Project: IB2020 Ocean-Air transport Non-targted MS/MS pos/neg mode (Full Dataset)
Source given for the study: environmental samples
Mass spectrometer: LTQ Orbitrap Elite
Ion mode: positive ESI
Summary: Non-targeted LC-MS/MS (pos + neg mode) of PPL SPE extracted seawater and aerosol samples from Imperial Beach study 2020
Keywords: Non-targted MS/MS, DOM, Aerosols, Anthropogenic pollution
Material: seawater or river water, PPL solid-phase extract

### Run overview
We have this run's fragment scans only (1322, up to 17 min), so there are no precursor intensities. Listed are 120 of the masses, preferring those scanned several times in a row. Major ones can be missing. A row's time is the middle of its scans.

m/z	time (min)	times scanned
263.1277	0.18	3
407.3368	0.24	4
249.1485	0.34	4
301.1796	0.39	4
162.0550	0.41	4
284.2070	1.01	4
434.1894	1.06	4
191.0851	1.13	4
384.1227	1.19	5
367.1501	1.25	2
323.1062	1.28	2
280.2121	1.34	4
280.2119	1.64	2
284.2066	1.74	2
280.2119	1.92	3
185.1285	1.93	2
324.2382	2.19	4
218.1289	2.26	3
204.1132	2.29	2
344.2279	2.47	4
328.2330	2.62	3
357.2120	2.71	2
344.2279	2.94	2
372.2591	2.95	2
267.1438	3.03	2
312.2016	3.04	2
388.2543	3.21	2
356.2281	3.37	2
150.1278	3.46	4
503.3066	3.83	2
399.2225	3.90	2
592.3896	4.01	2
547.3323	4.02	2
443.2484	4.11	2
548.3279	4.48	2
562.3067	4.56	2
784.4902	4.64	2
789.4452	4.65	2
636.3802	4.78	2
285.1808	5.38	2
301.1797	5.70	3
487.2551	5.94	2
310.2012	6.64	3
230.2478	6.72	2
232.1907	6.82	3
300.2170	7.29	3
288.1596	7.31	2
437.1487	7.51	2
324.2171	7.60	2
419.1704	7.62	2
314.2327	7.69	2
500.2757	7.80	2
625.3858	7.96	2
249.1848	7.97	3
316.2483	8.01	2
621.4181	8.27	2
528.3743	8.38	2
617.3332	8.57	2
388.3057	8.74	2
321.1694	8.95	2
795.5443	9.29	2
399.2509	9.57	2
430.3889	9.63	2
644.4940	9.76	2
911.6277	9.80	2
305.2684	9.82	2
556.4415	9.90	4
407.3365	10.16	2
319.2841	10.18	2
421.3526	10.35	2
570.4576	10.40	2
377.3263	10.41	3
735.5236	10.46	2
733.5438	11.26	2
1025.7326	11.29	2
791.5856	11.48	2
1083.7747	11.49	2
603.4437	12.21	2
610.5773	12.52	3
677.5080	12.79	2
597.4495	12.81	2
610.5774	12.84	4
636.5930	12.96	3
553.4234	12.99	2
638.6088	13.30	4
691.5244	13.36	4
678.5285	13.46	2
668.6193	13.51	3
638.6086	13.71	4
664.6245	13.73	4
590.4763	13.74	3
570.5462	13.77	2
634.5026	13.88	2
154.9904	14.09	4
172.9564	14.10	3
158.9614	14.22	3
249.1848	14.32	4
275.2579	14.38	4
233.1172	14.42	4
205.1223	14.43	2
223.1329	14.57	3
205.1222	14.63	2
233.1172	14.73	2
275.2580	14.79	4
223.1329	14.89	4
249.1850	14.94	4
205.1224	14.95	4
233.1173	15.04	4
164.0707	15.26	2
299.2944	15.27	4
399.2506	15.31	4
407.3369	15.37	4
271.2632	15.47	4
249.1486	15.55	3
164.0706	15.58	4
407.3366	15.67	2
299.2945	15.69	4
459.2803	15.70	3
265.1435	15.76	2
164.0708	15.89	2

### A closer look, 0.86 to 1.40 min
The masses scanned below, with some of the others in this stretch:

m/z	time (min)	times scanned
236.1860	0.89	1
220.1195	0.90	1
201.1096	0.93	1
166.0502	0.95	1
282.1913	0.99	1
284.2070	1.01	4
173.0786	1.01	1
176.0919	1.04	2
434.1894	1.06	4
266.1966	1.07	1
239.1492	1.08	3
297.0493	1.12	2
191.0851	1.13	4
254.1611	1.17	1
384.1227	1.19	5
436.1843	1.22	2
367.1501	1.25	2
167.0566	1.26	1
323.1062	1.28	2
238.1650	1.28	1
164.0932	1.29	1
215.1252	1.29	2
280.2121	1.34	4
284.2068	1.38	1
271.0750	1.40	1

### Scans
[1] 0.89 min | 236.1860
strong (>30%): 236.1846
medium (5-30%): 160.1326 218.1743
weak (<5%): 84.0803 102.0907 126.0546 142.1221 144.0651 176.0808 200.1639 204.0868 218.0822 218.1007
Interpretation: Ion C11H26NO4+, likely [M+H]+ of C11H25NO4; structure open. Class: Organooxygen compounds.
Peaks: 142.1221: C8H16NO+; 160.1326: C8H18NO2+ (C3H8O2 lost); 200.1639: C11H22NO2+ (2 H2O lost); 218.1743: C11H24NO3+ (H2O lost); 236.1846: C11H26NO4+ precursor

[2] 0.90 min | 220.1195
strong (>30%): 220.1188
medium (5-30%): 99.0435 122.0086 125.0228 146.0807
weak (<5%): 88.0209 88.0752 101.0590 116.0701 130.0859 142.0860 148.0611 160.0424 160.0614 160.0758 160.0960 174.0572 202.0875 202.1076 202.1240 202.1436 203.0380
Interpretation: Best ion formula, uncertain: C10H14N5O+. This spectrum alone may not be enough to confirm it.

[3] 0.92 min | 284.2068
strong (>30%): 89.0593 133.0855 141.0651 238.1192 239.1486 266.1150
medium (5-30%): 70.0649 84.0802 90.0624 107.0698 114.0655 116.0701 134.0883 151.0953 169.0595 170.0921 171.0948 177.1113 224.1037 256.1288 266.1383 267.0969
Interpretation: Ion formula C12H30NO6+; adduct and structure open. Class: Organooxygen compounds. This scan alone may not settle the call.
Peaks: 89.0593: C4H9O2+; 107.0698: C4H11O3+ (C8H19NO3 lost); 133.0855: C6H13O3+; 151.0953: C6H15O4+ (C6H15NO2 lost); 239.1486: C10H23O6+ (C2H7N lost)

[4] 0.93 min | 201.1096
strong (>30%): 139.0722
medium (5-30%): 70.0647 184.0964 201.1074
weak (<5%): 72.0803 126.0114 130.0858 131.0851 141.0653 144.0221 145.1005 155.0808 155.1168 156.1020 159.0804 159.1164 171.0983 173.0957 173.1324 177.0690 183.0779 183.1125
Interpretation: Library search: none. Formula: undetermined. By mass alone: 70.0647 C4H8N+.

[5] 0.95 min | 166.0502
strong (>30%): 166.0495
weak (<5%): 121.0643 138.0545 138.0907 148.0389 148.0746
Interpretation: Best ion formula, uncertain: C8H8NO3+.
Chance of each structure for C8H7NO3 [M+H]+: 0.06 Formylanthranilic acid, O=CNc1ccccc1C(=O)O; 0.04 2-Hydroxy-4H-benzo[1,4]oxazin-3-one, O=C1Nc2ccccc2OC1O; 0.90 something else
Peaks: 138.0545: C7H8NO2+ (CO lost); 148.0389: C8H6NO2+ (H2O lost); 166.0495: C8H8NO3+ precursor

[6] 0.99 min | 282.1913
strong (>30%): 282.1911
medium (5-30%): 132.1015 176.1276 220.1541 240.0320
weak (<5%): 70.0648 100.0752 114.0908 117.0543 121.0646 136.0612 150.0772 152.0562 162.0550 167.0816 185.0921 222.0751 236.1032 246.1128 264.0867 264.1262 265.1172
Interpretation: Ion C12H28NO6+, likely [M+H]+ of C12H27NO6; structure open.
Peaks: 70.0648: C4H8N+; 100.0752: C5H10NO+; 114.0908: C6H12NO+; 117.0543: C5H9O3+; 121.0646: C8H9O+; 132.1015: C6H14NO2+ (C6H14O4 lost); 176.1276: C8H18NO3+ (C4H10O3 lost); 220.1541: C10H22NO4+ (C2H6O2 lost); 282.1911: C12H28NO6+ precursor

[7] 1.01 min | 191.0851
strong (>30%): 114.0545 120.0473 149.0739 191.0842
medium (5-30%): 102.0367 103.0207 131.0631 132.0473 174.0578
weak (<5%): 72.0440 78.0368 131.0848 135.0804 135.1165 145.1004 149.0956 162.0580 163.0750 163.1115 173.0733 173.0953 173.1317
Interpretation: Ion C7H15N2O2S+, likely [M+H]+ of C7H14N2O2S; structure open.
Chance of each structure for C7H14N2O2S [M+H]+: 0.38 S-[2-(3-aminopropanoylamino)ethyl] ethanethioate, CC(=O)SCCNC(=O)CCN; 0.04 CC(=O)NCCC(=O)SCCN (in silico); 0.58 something else
Peaks: 72.0440: C3H6NO+ (C4H9NOS lost); 78.0368: C2H8NS+ (C5H7NO2 lost); 102.0367: C4H8NS+ (C3H7NO2 lost); 103.0207: C4H7OS+ (C3H8N2O lost); 114.0545: C5H8NO2+ (C2H7NS lost); 120.0473: C4H10NOS+ (C3H5NO lost); 131.0631: C5H11N2S+ (C2H4O2 lost); 132.0473: C5H10NOS+ (C2H5NO lost); 149.0739: C5H13N2OS+ (C2H2O lost); 162.0580: C6H12NO2S+ (CH3N lost); 174.0578: C7H12NO2S+ (NH3 lost); 191.0842: C7H15N2O2S+ precursor

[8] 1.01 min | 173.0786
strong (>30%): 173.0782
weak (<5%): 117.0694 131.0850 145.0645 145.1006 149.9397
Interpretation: Ion formula C6H14NaO4+; adduct and structure open. Another ion of the same compound would help confirm this.

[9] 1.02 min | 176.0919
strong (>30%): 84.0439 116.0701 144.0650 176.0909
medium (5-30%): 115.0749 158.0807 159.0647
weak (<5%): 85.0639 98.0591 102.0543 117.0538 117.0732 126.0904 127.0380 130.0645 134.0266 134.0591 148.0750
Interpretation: [M+H]+ of C7H13NO4; best candidate, uncertain: dimethyl 2-aminopentanedioate, COC(=O)CCC(N)C(=O)OC. Class: Carboxylic acids and derivatives.
Chance of each structure for C7H13NO4 [M+H]+: 0.69 dimethyl 2-aminopentanedioate, COC(=O)CCC(N)C(=O)OC; 0.31 something else
Peaks: 84.0439: C4H6NO+ (C3H8O3 lost); 115.0749: C6H11O2+ (CH3NO2 lost); 116.0701: C5H10NO2+ (C2H4O2 lost); 144.0650: C6H10NO3+ (CH4O lost); 158.0807: C7H12NO3+ (H2O lost); 159.0647: C7H11O4+ (NH3 lost); 176.0909: C7H14NO4+ precursor

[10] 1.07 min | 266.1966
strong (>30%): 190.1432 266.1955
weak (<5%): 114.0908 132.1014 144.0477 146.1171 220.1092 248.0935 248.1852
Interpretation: Ion C12H28NO5+, likely [M+H]+ of C12H27NO5; structure open.
Chance of each structure for C12H27NO5 [M+H]+: 0.15 CC(O)COCCN(CCO)CCOCC(C)O (in silico); 0.05 OCCCOCCN(CCO)CCOCCCO (in silico); 0.80 something else
Peaks: 132.1014: C6H14NO2+ (C6H14O3 lost); 190.1432: C9H20NO3+ (C3H8O2 lost); 248.1852: C12H26NO4+ (H2O lost); 266.1955: C12H28NO5+ precursor

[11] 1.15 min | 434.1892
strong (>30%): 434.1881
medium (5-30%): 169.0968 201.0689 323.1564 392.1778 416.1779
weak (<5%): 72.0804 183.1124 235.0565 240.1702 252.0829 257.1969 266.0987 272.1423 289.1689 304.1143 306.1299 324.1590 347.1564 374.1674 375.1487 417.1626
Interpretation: Ion C17H32N5O4S2+, likely [M+H]+ of C17H31N5O4S2; structure open. This scan alone may not settle the call.
Peaks: 72.0804: C4H10N+; 169.0968: C8H13N2O2+; 183.1124: C9H15N2O2+; 240.1702: C12H22N3O2+ (C5H10N2O2S2 lost); 257.1969: C12H25N4O2+ (C5H7NO2S2 lost); 266.0987: C9H20N3O2S2+ (C8H12N2O2 lost); 272.1423: C12H22N3O2S+ (C5H10N2O2S lost); 304.1143: C12H22N3O2S2+ (C5H10N2O2 lost); 306.1299: C12H24N3O2S2+ (C5H8N2O2 lost); 323.1564: C12H27N4O2S2+ (C5H5NO2 lost); 416.1779: C17H30N5O3S2+ (H2O lost); 434.1881: C17H32N5O4S2+ precursor

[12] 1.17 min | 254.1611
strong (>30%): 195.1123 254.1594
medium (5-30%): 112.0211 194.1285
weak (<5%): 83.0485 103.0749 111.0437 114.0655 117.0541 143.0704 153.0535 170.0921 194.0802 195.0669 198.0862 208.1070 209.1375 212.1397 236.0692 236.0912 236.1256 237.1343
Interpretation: Ion C11H20N5O2+, likely [M+H]+ of C11H19N5O2; structure open.
Chance of each structure for C11H19N5O2 [M+H]+: 0.34 Verpacamide A, NC(N)=NCCCC1NC(=O)C2CCCN2C1=O; 0.66 something else
Peaks: 103.0749: C5H11O2+ (C6H9N5 lost); 194.1285: C10H16N3O+ (CH4N2O lost); 195.1123: C10H15N2O2+ (CH5N3 lost); 237.1343: C11H17N4O2+ (NH3 lost); 254.1594: C11H20N5O2+ precursor

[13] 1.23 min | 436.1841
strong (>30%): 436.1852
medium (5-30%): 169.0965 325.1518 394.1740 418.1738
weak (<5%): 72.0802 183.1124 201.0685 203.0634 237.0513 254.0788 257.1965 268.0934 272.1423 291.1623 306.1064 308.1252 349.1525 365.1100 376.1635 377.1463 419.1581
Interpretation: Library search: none. Formula: undetermined. By mass alone: 169.0965 C8H13N2O2+, 72.0802 C4H10N+.

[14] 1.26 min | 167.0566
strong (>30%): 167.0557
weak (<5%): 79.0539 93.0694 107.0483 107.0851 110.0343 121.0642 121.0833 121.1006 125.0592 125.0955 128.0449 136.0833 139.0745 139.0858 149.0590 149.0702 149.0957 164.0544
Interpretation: Ion C6H7N4O2+, likely [M+H]+ of C6H6N4O2; structure open.

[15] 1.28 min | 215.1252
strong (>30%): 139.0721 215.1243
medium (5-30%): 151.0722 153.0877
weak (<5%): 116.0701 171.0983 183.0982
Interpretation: [M+H]+ of C7H14N6O2; a weak lead is 2-N,4-N-bis(methoxymethyl)-1,3,5-triazine-2,4,6-triamine, COCNc1nc(N)nc(NCOC)n1 or something close to it.

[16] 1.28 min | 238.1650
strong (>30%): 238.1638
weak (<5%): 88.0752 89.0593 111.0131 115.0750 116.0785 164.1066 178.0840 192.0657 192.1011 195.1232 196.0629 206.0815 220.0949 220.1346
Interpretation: Best ion formula, uncertain: C10H24NO5+. This spectrum alone may not be enough to confirm it.

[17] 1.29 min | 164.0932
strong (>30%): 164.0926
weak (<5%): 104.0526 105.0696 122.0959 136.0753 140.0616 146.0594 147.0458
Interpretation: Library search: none. Formula: undetermined. By mass alone: 136.0753 C8H10NO+, 122.0959 C8H12N+, 105.0696 C8H9+. Commonly read as 136.0753 (tyrosine immonium), though other structures fit.

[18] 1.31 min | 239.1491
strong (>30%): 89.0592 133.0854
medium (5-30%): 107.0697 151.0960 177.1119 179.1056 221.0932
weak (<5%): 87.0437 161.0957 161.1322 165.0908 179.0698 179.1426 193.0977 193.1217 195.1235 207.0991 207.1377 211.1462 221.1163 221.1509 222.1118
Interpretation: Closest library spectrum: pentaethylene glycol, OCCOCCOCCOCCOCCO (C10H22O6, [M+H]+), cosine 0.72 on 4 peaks; too weak to name it. Ranked ion formulas (unconfirmed): C10H23O6+ 0.83. If right, neutral C10H22O6, [M+H]+. If C10H23O6+: peaks explained: 177.1119 C8H17O4+, 151.0960 C6H15O4+, 133.0854 C6H13O3+, 107.0697 C4H11O3+, 89.0592 C4H9O2+.

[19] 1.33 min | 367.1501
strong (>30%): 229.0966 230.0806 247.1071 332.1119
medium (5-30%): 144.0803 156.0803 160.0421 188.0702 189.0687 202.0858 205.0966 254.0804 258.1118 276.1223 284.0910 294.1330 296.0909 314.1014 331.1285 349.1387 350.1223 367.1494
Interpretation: [M+H]+ of C17H22N2O7; probably 1-beta-D-Glucopyranosyl-L-tryptophan, NC(Cc1cn(C2OC(CO)C(O)C(O)C2O)c2ccccc12)C(=O)O or a near isomer.
Peaks: 144.0803: C10H10N+; 156.0803: C11H10N+; 188.0702: C11H10NO2+ (C6H13NO5 lost); 189.0687: C15H9+; 202.0858: C12H12NO2+ (C5H11NO5 lost); 205.0966: C11H13N2O2+ (C6H10O5 lost); 229.0966: C13H13N2O2+ (C4H10O5 lost); 230.0806: C13H12NO3+ (C4H11NO4 lost); 247.1071: C13H15N2O3+ (C4H8O4 lost); 254.0804: C15H12NO3+; 258.1118: C15H16NO3+ (C2H7NO4 lost); 276.1223: C15H18NO4+ (C2H5NO3 lost); 284.0910: C16H14NO4+; 294.1330: C15H20NO5+ (C2H3NO2 lost); 296.0909: C17H14NO4+; 314.1014: C17H16NO5+ (2 H2O + NH3 lost); 332.1119: C17H18NO6+ (H2O + NH3 lost); 349.1387: C17H21N2O6+ (H2O lost); 350.1223: C17H20NO7+ (NH3 lost); 367.1494: C17H23N2O7+ precursor

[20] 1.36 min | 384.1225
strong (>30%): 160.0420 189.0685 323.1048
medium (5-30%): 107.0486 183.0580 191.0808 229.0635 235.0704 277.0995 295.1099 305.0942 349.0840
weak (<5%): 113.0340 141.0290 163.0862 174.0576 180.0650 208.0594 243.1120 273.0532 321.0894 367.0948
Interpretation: [M+H]+ of C16H21N3O6S; a weak lead is amoxicilloic acid, CC1(C)SC(C(NC(=O)C(N)c2ccc(O)cc2)C(=O)O)NC1C(=O)O or something close to it.
Peaks: 107.0486: C7H7O+; 160.0420: C6H10NO2S+; 174.0576: C7H12NO2S+; 183.0580: C8H11N2OS+; 191.0808: C10H11N2O2+ (C6H11NO4S lost); 229.0635: C9H13N2O3S+ (C7H9NO3 lost); 235.0704: C11H11N2O4+ (C5H11NO2S lost); 243.1120: C14H15N2O2+ (C2H7NO4S lost); 277.0995: C14H17N2O2S+ (C2H5NO4 lost); 295.1099: C14H19N2O3S+ (C2H3NO3 lost); 305.0942: C15H17N2O3S+ (CH5NO3 lost); 321.0894: C15H17N2O4S+ (CH5NO2 lost); 323.1048: C15H19N2O4S+ (CH3NO2 lost); 349.0840: C16H17N2O5S+ (H2O + NH3 lost)

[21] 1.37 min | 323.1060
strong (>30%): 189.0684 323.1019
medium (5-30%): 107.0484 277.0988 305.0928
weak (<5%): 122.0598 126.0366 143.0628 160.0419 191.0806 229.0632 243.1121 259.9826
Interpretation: Best ion formula, uncertain: C15H19N2O4S+.
Peaks: 107.0484: C7H7O+; 189.0684: C7H13N2O2S+ (C8H6O2 lost); 277.0988: C14H17N2O2S+ (CH2O2 lost); 323.1019: C15H19N2O4S+ precursor

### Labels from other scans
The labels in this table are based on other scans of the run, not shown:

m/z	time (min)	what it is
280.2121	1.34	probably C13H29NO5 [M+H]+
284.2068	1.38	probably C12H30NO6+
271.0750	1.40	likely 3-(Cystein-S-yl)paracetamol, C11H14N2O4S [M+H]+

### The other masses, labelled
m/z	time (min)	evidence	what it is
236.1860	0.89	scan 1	probably C11H25NO4 [M+H]+
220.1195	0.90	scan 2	tentatively C10H14N5O+
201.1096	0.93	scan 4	no label
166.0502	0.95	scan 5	tentatively C8H8NO3+
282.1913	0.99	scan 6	probably C12H27NO6 [M+H]+
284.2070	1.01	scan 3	probably C12H30NO6+
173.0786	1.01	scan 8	probably C6H14NaO4+
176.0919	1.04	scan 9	tentatively dimethyl 2-aminopentanedioate, C7H13NO4 [M+H]+
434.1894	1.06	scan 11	probably C17H31N5O4S2 [M+H]+
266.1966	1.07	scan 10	probably C12H27NO5 [M+H]+
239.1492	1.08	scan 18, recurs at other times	no label (perhaps background, or a peak's tail)
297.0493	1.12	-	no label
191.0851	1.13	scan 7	probably C7H14N2O2S [M+H]+
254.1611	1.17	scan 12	probably C11H19N5O2 [M+H]+
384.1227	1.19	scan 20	tentatively amoxicilloic acid or an isomer, C16H21N3O6S [M+H]+
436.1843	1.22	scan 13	no label
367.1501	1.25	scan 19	likely 1-beta-D-Glucopyranosyl-L-tryptophan or an isomer, C17H22N2O7 [M+H]+
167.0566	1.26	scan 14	probably C6H6N4O2 [M+H]+
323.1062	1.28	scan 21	tentatively C15H19N2O4S+
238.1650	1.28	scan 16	tentatively C10H24NO5+
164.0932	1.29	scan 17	no label
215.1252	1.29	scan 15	tentatively 2-N,4-N-bis(methoxymethyl)-1,3,5-triazine-2,4,6-triamine or an isomer, C7H14N6O2 [M+H]+, usually a lab contaminant